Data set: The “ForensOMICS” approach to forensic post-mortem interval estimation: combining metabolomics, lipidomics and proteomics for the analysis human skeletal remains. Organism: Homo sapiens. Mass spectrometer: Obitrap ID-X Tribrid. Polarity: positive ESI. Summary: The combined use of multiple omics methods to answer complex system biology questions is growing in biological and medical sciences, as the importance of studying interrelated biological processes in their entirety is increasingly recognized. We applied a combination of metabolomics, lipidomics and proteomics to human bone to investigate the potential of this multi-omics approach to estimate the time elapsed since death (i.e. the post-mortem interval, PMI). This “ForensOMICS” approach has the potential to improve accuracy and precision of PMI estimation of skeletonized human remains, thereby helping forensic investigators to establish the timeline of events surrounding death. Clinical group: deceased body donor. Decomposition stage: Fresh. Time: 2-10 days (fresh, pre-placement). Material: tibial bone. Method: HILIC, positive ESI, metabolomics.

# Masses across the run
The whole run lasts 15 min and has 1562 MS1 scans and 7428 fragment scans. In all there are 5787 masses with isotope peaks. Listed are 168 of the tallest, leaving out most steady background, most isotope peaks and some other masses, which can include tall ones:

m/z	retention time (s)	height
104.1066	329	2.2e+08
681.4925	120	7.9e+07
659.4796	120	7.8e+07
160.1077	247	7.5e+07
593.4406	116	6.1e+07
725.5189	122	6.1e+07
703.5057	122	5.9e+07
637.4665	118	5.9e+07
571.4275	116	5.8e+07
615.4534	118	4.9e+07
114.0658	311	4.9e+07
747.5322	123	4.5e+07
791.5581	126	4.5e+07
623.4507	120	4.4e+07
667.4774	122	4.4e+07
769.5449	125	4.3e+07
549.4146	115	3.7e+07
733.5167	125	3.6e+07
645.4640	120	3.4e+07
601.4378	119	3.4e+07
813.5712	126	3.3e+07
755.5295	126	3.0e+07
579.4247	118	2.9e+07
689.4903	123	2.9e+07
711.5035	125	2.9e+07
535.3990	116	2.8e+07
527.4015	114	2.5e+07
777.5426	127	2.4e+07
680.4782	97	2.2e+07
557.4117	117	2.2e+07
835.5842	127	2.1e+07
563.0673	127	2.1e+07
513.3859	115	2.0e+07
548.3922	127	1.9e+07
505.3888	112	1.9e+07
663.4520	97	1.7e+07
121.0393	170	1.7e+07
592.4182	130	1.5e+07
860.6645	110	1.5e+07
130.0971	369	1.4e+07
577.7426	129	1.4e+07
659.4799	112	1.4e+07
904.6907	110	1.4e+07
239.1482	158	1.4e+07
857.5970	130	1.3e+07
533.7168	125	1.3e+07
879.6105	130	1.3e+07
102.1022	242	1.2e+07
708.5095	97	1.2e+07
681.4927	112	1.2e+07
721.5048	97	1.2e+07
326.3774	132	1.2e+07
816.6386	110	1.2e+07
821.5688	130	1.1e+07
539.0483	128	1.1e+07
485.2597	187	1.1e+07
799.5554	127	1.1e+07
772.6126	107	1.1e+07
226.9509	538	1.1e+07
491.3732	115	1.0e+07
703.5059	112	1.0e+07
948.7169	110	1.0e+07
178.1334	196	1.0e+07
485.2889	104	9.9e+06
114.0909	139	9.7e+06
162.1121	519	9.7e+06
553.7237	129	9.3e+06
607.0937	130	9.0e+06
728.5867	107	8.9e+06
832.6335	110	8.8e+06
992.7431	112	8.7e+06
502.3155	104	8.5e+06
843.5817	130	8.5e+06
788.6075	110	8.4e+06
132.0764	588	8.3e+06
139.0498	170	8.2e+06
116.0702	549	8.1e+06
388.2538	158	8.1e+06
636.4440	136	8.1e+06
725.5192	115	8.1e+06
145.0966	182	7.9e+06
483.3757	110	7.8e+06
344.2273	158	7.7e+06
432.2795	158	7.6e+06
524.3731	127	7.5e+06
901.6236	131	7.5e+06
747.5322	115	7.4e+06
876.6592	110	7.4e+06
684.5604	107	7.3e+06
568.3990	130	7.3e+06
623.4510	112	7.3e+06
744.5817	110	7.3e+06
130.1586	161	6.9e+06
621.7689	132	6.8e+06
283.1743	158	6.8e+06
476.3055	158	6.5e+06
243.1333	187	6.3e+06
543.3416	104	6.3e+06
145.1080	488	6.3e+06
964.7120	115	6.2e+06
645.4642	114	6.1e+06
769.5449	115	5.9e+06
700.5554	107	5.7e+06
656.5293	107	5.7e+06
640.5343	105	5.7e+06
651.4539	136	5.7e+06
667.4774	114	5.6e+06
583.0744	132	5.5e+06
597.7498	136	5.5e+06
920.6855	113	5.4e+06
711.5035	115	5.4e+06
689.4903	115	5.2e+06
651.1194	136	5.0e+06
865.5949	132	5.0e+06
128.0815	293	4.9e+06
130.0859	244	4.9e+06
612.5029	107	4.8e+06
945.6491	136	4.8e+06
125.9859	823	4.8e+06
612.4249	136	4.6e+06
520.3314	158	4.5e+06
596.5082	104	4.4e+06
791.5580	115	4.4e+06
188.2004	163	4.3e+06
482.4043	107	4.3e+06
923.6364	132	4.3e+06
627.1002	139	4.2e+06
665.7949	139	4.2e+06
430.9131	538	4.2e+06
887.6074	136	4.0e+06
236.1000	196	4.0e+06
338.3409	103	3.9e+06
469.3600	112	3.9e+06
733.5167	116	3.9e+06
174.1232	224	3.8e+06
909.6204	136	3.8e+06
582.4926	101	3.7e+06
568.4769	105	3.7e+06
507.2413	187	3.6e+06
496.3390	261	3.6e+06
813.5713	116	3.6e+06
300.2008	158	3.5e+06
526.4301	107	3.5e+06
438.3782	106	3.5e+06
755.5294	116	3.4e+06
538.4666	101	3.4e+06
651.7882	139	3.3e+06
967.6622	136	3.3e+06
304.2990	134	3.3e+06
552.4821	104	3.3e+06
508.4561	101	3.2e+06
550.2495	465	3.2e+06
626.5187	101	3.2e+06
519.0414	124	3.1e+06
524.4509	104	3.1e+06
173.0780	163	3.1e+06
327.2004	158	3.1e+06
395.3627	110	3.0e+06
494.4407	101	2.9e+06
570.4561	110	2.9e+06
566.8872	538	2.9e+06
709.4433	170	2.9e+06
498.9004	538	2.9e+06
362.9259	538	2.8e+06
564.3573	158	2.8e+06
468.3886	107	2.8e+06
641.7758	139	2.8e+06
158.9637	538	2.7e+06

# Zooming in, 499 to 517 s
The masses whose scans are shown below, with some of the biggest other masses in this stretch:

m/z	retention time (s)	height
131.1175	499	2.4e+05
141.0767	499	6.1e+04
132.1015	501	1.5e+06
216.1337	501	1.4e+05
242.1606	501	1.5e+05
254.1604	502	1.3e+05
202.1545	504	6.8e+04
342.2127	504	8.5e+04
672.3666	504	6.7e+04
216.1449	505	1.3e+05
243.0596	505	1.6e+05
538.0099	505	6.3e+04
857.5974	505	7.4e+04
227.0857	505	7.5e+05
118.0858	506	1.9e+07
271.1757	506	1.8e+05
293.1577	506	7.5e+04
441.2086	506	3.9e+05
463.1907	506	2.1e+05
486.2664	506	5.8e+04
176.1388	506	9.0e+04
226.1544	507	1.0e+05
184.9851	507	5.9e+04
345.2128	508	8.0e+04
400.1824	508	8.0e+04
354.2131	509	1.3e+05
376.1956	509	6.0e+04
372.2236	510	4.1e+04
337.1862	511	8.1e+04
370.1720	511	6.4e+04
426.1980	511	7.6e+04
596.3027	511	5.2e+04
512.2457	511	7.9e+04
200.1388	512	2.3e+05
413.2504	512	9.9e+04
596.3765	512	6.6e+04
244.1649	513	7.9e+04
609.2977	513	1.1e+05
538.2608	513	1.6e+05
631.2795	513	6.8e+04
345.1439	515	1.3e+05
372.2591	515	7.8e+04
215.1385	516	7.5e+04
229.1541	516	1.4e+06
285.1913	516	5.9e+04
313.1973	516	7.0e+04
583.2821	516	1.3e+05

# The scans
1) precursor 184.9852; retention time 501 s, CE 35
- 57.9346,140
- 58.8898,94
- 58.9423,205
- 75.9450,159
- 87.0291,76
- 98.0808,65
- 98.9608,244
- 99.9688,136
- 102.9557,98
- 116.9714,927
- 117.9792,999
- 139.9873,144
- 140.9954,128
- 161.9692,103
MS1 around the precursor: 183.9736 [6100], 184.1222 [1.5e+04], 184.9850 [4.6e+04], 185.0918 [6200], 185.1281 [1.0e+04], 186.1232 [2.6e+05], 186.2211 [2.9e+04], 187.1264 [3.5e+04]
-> Reads as inorganic or metal-containing ion.

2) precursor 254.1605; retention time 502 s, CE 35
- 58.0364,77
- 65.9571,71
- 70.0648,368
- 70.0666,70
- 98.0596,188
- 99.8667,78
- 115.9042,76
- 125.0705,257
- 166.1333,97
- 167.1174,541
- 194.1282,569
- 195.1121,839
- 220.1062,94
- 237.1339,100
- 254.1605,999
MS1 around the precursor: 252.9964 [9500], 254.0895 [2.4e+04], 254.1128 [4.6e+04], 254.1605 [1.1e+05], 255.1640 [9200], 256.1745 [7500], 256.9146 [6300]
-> Tentatively Verpacamide A, NC(N)=NCCCC1NC(=O)C2CCCN2C1=O or a related isomer (C11H19N5O2, [M+H]+). Class: Carboxylic acids and derivatives.
Peaks: 254.1605 C11H20N5O2+ (precursor); 237.1339 C11H17N4O2+ (NH3 lost); 195.1121 C10H15N2O2+ (CH5N3 lost); 194.1282 C10H16N3O+ (CH4N2O lost); 167.1174 C9H15N2O+ (C2H5N3O lost); 166.1333 C9H16N3+ (C2H4N2O2 lost); 125.0705 C6H9N2O+ (C5H11N3O lost); 98.0596 C5H8NO+ (C6H12N4O lost); 70.0648 C4H8N+ (C7H12N4O2 lost)

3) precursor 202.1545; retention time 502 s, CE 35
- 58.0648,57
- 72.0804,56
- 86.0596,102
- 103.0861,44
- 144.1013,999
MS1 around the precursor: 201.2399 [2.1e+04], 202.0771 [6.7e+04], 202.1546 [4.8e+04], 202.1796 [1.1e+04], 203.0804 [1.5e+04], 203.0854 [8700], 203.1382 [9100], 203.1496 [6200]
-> The ion is C9H20N3O2+.
Peaks: 144.1013 C7H14NO2+ (C2H6N2 lost); 103.0861 C4H11N2O+ (C5H9NO lost); 86.0596 C4H8NO+ (C5H12N2O lost); 72.0804 C4H10N+ (C5H10N2O2 lost); 58.0648 C3H8N+ (C6H12N2O2 lost)

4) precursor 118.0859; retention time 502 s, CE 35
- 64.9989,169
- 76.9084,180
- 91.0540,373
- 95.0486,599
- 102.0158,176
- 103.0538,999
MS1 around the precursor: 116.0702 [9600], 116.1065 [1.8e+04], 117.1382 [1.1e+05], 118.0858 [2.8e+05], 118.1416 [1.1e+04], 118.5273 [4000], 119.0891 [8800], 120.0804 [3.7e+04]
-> The ion is C5H12NO2+. Some main peaks are unassigned, so the spectrum may be mixed.

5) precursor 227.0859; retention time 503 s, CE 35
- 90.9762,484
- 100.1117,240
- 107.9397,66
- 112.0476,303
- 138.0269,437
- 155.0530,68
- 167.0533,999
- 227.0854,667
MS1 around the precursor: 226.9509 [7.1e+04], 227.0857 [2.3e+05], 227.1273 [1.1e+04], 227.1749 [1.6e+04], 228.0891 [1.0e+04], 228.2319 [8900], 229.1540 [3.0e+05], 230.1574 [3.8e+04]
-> Reads as siloxane background ion.

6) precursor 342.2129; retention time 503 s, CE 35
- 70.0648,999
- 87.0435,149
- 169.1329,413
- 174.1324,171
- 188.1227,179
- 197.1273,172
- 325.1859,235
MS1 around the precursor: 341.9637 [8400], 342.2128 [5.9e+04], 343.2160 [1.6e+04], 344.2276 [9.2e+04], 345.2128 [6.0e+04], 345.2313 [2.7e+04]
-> C15H28N5O4+; most likely C15H27N5O4 as [M+H]+. No structure assigned.
Possible structures for C15H27N5O4 [M+H]+ (probability): 14% CC(NC(=O)CNC(=O)C(NC(=O)C1CCCN1)C(C)C)C(N)=O (in silico); 86% not listed
Peaks: 325.1859 C15H25N4O4+ (NH3 lost); 197.1273 C10H17N2O2+ (C5H11N3O2 lost); 169.1329 C9H17N2O+ (C6H11N3O3 lost); 87.0435 C4H7O2+; 70.0648 C4H8N+

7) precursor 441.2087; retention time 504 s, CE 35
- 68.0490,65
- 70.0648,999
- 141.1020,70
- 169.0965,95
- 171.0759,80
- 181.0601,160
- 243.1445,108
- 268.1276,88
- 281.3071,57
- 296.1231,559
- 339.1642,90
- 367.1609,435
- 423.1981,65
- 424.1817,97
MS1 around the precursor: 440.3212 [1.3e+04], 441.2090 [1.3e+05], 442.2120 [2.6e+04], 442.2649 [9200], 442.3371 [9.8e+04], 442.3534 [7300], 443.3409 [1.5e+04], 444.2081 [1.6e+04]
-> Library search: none. Tentative formulas, best first: C16H34N4O8P+ 0.19.

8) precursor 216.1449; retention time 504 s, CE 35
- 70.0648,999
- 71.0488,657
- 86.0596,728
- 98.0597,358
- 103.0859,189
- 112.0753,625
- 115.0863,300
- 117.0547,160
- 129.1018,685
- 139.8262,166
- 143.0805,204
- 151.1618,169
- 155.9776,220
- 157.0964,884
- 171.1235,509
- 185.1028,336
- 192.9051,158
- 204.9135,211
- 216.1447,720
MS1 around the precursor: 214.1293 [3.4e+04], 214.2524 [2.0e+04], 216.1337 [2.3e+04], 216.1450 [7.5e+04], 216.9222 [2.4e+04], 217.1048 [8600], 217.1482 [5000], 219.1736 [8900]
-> C8H18N5O2+; most likely C8H17N5O2 as [M+H]+. No structure assigned. Class: Carboxylic acids and derivatives.
Possible structures for C8H17N5O2 [M+H]+ (probability): 12% CNC(=O)C(CCCNC(=N)N)NC=O (in silico); 11% 2-acetamido-5-(diaminomethylideneamino)pentanamide, CC(=O)NC(CCCN=C(N)N)C(N)=O; 77% not listed
Peaks: 216.1447 C8H18N5O2+ (precursor); 185.1028 C7H13N4O2+ (CH5N lost); 171.1235 C7H15N4O+ (CH3NO lost); 157.0964 C7H13N2O2+ (CH5N3 lost); 143.0805 C6H11N2O2+ (C2H7N3 lost); 129.1018 C6H13N2O+ (C2H5N3O lost); 115.0863 C5H11N2O+ (C3H7N3O lost); 112.0753 C6H10NO+ (C2H8N4O lost); 103.0859 C4H11N2O+ (C4H7N3O lost); 98.0597 C5H8NO+ (C3H10N4O lost); 86.0596 C4H8NO+ (C4H10N4O lost); 71.0488 C4H7O+ (C4H11N5O lost); 70.0648 C4H8N+ (C4H10N4O2 lost)

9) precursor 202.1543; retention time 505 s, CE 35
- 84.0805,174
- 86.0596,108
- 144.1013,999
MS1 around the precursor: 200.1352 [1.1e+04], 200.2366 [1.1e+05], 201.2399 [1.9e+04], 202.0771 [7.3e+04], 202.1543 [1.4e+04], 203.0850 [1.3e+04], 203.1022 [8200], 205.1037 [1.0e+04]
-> C9H20N3O2+; most likely C9H19N3O2 as [M+H]+. No structure assigned. The spectrum may be mixed.
Peaks: 144.1013 C7H14NO2+ (C2H6N2 lost); 86.0596 C4H8NO+ (C5H12N2O lost); 84.0805 C5H10N+ (C4H10N2O2 lost)

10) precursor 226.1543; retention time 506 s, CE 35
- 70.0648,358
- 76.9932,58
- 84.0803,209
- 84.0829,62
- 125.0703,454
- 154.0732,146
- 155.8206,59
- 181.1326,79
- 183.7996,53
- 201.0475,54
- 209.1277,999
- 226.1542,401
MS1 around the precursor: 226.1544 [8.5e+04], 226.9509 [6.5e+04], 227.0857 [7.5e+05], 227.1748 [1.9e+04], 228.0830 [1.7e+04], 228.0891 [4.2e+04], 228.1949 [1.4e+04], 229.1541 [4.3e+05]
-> C11H20N3O2+; most likely C11H19N3O2 as [M+H]+. No structure assigned.
Peaks: 226.1542 C11H20N3O2+ (precursor); 209.1277 C11H17N2O2+ (NH3 lost); 181.1326 C10H17N2O+ (CH3NO lost); 154.0732 C7H10N2O2+•; 125.0703 C6H9N2O+ (C5H11NO lost); 84.0803 C5H10N+ (C6H10N2O2 lost); 70.0648 C4H8N+ (C7H12N2O2 lost)

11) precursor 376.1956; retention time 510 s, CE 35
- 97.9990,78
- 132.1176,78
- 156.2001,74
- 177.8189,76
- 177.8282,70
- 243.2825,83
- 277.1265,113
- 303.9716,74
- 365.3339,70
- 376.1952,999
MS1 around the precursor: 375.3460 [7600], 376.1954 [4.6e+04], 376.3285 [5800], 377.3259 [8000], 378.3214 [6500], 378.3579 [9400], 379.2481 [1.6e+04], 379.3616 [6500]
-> Ion formula probably C16H27N5NaO4+. Another ion of the same compound would help confirm this.

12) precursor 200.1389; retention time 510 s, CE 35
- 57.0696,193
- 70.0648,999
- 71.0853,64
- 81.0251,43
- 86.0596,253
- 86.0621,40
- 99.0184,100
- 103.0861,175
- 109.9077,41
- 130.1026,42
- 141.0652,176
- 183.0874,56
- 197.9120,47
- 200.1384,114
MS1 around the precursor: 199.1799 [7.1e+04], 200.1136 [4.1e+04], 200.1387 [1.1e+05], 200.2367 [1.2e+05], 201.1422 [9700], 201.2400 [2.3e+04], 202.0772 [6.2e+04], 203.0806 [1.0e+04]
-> C9H18N3O2+; most likely C9H17N3O2 as [M+H]+. No structure assigned. The spectrum may be mixed.
Possible structures for C9H17N3O2 [M+H]+ (probability): 19% N-(4-amino-4-oxobutyl)pyrrolidine-2-carboxamide, NC(=O)CCCNC(=O)C1CCCN1; 4% 2-amino-N-(4-amino-4-oxobutyl)pent-4-enamide, C=CCC(N)C(=O)NCCCC(N)=O; 77% not listed
Peaks: 200.1384 C9H18N3O2+ (precursor); 141.0652 C6H9N2O2+ (C3H9N lost); 103.0861 C4H11N2O+ (C5H7NO lost); 99.0184 C3H3N2O2+ (C6H15N lost); 86.0596 C4H8NO+ (C5H10N2O lost); 71.0853 C5H11+ (C4H7N3O2 lost); 70.0648 C4H8N+ (C5H10N2O2 lost); 57.0696 C4H9+ (C5H9N3O2 lost)

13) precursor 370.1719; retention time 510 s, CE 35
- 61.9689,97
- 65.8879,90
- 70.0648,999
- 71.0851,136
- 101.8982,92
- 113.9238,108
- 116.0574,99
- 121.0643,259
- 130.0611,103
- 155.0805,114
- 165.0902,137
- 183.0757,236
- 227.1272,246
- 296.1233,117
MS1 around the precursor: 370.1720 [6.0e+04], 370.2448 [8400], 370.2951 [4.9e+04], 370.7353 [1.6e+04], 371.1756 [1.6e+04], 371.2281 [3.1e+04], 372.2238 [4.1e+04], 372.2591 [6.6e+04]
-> Ion formula probably C15H24N5O6+. The spectrum may be mixed.
Peaks: 296.1233 C13H18N3O5+ (C2H6N2O lost); 183.0757 C8H11N2O3+ (C7H13N3O3 lost); 165.0902 C10H13O2+; 155.0805 C7H11N2O2+; 130.0611 C4H8N3O2+; 121.0643 C8H9O+; 71.0851 C5H11+; 70.0648 C4H8N+

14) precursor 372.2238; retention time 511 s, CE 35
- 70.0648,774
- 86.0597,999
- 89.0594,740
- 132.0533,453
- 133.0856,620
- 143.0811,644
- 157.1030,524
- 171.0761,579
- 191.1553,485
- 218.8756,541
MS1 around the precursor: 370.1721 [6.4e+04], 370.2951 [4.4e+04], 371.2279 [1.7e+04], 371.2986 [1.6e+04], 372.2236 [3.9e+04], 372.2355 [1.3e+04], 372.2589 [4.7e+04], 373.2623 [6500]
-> Ion formula probably C16H30N5O5+. Another ion of the same compound would help confirm this. The spectrum may be mixed.
Peaks: 171.0761 C7H11N2O3+; 143.0811 C6H11N2O2+; 133.0856 C6H13O3+; 89.0594 C4H9O2+; 86.0597 C4H8NO+; 70.0648 C4H8N+

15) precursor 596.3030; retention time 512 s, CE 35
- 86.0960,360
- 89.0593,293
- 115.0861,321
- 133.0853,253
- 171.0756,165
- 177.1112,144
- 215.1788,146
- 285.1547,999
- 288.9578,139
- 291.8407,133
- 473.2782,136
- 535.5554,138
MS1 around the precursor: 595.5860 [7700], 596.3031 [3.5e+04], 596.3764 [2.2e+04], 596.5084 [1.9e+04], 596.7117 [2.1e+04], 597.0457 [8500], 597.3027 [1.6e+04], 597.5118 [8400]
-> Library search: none. No formula scored well. The spectrum may be mixed.

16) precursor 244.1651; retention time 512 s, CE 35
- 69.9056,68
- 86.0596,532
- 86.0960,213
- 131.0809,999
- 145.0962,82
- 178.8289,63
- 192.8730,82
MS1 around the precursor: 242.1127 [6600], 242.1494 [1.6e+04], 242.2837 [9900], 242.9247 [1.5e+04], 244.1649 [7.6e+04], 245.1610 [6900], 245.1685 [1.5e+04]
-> C11H22N3O3+; most likely C11H21N3O3 as [M+H]+. No structure assigned.
Possible structures for C11H21N3O3 [M+H]+ (probability): 7% CCC(C)C(N)C(=O)N1CC(O)CC1C(N)=O; 3% CC(C)CC(N)C(=O)N1CC(O)CC1C(N)=O (in silico); 90% not listed
Peaks: 145.0962 C6H13N2O2+ (C5H9NO lost); 131.0809 C5H11N2O2+ (C6H11NO lost); 86.0960 C5H12N+ (C6H10N2O3 lost); 86.0596 C4H8NO+ (C7H14N2O2 lost)

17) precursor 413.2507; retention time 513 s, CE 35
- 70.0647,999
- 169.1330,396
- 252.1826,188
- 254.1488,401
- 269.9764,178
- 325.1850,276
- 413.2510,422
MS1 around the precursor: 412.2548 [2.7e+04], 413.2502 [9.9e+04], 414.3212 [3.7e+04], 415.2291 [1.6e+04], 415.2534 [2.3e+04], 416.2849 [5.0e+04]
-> Ion formula probably C18H33N6O5+.
Peaks: 413.2510 C18H33N6O5+ (precursor); 325.1850 C15H25N4O4+ (C3H8N2O lost); 254.1488 C12H20N3O3+ (C6H13N3O2 lost); 252.1826 C14H24N2O2+•; 169.1330 C9H17N2O+; 70.0647 C4H8N+

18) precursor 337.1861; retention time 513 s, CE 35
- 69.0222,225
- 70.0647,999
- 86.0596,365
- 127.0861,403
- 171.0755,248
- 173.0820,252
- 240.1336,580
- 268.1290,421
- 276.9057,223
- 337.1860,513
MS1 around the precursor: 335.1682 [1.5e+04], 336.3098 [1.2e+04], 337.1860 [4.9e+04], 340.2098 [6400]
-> C16H25N4O4+; most likely C16H24N4O4 as [M+H]+. No structure assigned.
Peaks: 337.1860 C16H25N4O4+ (precursor); 240.1336 C11H18N3O3+ (C5H7NO lost); 173.0820 C9H9N4+ (C7H16O4 lost); 171.0755 C7H11N2O3+ (C9H14N2O lost); 127.0861 C6H11N2O+; 86.0596 C4H8NO+; 70.0647 C4H8N+

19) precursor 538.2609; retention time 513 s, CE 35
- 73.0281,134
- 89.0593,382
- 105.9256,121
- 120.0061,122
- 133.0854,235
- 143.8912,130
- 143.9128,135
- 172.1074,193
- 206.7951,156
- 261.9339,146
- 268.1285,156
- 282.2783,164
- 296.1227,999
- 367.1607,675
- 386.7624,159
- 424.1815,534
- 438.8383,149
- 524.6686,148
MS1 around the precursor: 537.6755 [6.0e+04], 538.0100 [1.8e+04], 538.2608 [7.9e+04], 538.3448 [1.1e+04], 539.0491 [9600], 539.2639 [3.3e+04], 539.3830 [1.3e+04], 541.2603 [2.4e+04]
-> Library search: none. No formula scored well. The spectrum may be mixed.

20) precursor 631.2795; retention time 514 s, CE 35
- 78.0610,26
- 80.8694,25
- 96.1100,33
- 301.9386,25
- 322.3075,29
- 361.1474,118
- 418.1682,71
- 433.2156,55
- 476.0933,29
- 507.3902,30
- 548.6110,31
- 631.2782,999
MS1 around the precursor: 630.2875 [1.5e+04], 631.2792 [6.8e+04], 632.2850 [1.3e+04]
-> Ion formula probably C26H40N8NaO9+. Another ion of the same compound would help confirm this.
Peaks: 631.2782 C26H40N8NaO9+ (precursor); 418.1682 C17H25N5NaO6+

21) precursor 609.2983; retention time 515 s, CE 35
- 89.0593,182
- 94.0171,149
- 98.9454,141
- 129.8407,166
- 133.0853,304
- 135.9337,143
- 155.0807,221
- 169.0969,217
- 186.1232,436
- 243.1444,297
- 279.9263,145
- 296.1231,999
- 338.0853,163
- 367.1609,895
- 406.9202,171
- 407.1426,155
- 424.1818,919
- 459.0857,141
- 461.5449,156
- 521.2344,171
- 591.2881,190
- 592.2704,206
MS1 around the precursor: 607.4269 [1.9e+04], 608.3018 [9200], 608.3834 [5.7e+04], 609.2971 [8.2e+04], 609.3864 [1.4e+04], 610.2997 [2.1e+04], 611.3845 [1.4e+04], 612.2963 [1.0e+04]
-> Ion formula probably C26H41N8O9+.
Peaks: 592.2704 C26H38N7O9+ (NH3 lost); 407.1426 C19H23N2O8+; 367.1609 C18H25NO7+•; 338.0853 C15H16NO8+; 296.1231 C13H18N3O5+; 243.1444 C10H19N4O3+; 186.1232 C8H16N3O2+; 169.0969 C8H13N2O2+; 155.0807 C7H11N2O2+; 133.0853 C6H13O3+; 89.0593 C4H9O2+

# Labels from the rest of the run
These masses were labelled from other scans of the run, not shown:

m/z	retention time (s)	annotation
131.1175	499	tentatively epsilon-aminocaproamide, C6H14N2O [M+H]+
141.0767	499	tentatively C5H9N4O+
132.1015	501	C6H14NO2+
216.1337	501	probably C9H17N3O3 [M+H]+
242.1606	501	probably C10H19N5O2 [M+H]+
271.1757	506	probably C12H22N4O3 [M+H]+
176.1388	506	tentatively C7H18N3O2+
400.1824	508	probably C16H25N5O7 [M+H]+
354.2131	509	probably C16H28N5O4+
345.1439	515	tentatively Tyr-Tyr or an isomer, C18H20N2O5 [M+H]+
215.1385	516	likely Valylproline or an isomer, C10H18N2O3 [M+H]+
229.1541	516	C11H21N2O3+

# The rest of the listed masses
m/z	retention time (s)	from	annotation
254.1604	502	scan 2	tentatively Verpacamide A or an isomer, C11H19N5O2 [M+H]+
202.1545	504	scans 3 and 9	probably C9H19N3O2 [M+H]+ (the spectrum may be mixed)
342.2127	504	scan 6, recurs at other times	probably C15H27N5O4 [M+H]+ (perhaps background, or a peak's tail)
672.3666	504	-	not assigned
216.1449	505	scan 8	probably C8H17N5O2 [M+H]+
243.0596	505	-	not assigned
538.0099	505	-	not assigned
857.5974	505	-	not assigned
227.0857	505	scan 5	probably a siloxane background ion
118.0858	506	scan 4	probably C5H12NO2+ (the spectrum may be mixed)
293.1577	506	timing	probably [M+Na]+ of the molecule that gives 271.1757 (C12H22N4O3)
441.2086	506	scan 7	not assigned
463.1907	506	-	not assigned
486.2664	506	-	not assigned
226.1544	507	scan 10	probably C11H19N3O2 [M+H]+
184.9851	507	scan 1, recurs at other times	probably an inorganic or metal-containing ion (perhaps background, or a peak's tail)
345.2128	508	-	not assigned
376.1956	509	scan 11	tentatively C16H27N5NaO4+
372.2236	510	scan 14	tentatively C16H30N5O5+ (the spectrum may be mixed)
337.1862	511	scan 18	probably C16H24N4O4 [M+H]+
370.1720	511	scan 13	tentatively C15H24N5O6+ (the spectrum may be mixed)
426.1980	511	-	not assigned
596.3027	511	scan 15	not assigned
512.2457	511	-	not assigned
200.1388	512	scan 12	probably C9H17N3O2 [M+H]+ (the spectrum may be mixed)
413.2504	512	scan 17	tentatively C18H33N6O5+
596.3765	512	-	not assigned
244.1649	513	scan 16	probably C11H21N3O3 [M+H]+
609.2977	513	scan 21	tentatively C26H41N8O9+
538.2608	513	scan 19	not assigned
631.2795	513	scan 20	tentatively C26H40N8NaO9+
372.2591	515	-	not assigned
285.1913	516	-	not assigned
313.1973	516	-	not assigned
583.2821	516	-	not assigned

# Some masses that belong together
- At 506 s, 2 masses probably come from one molecule, C12H22N4O3: 271.1757 [M+H]+ and 293.1577 [M+Na]+.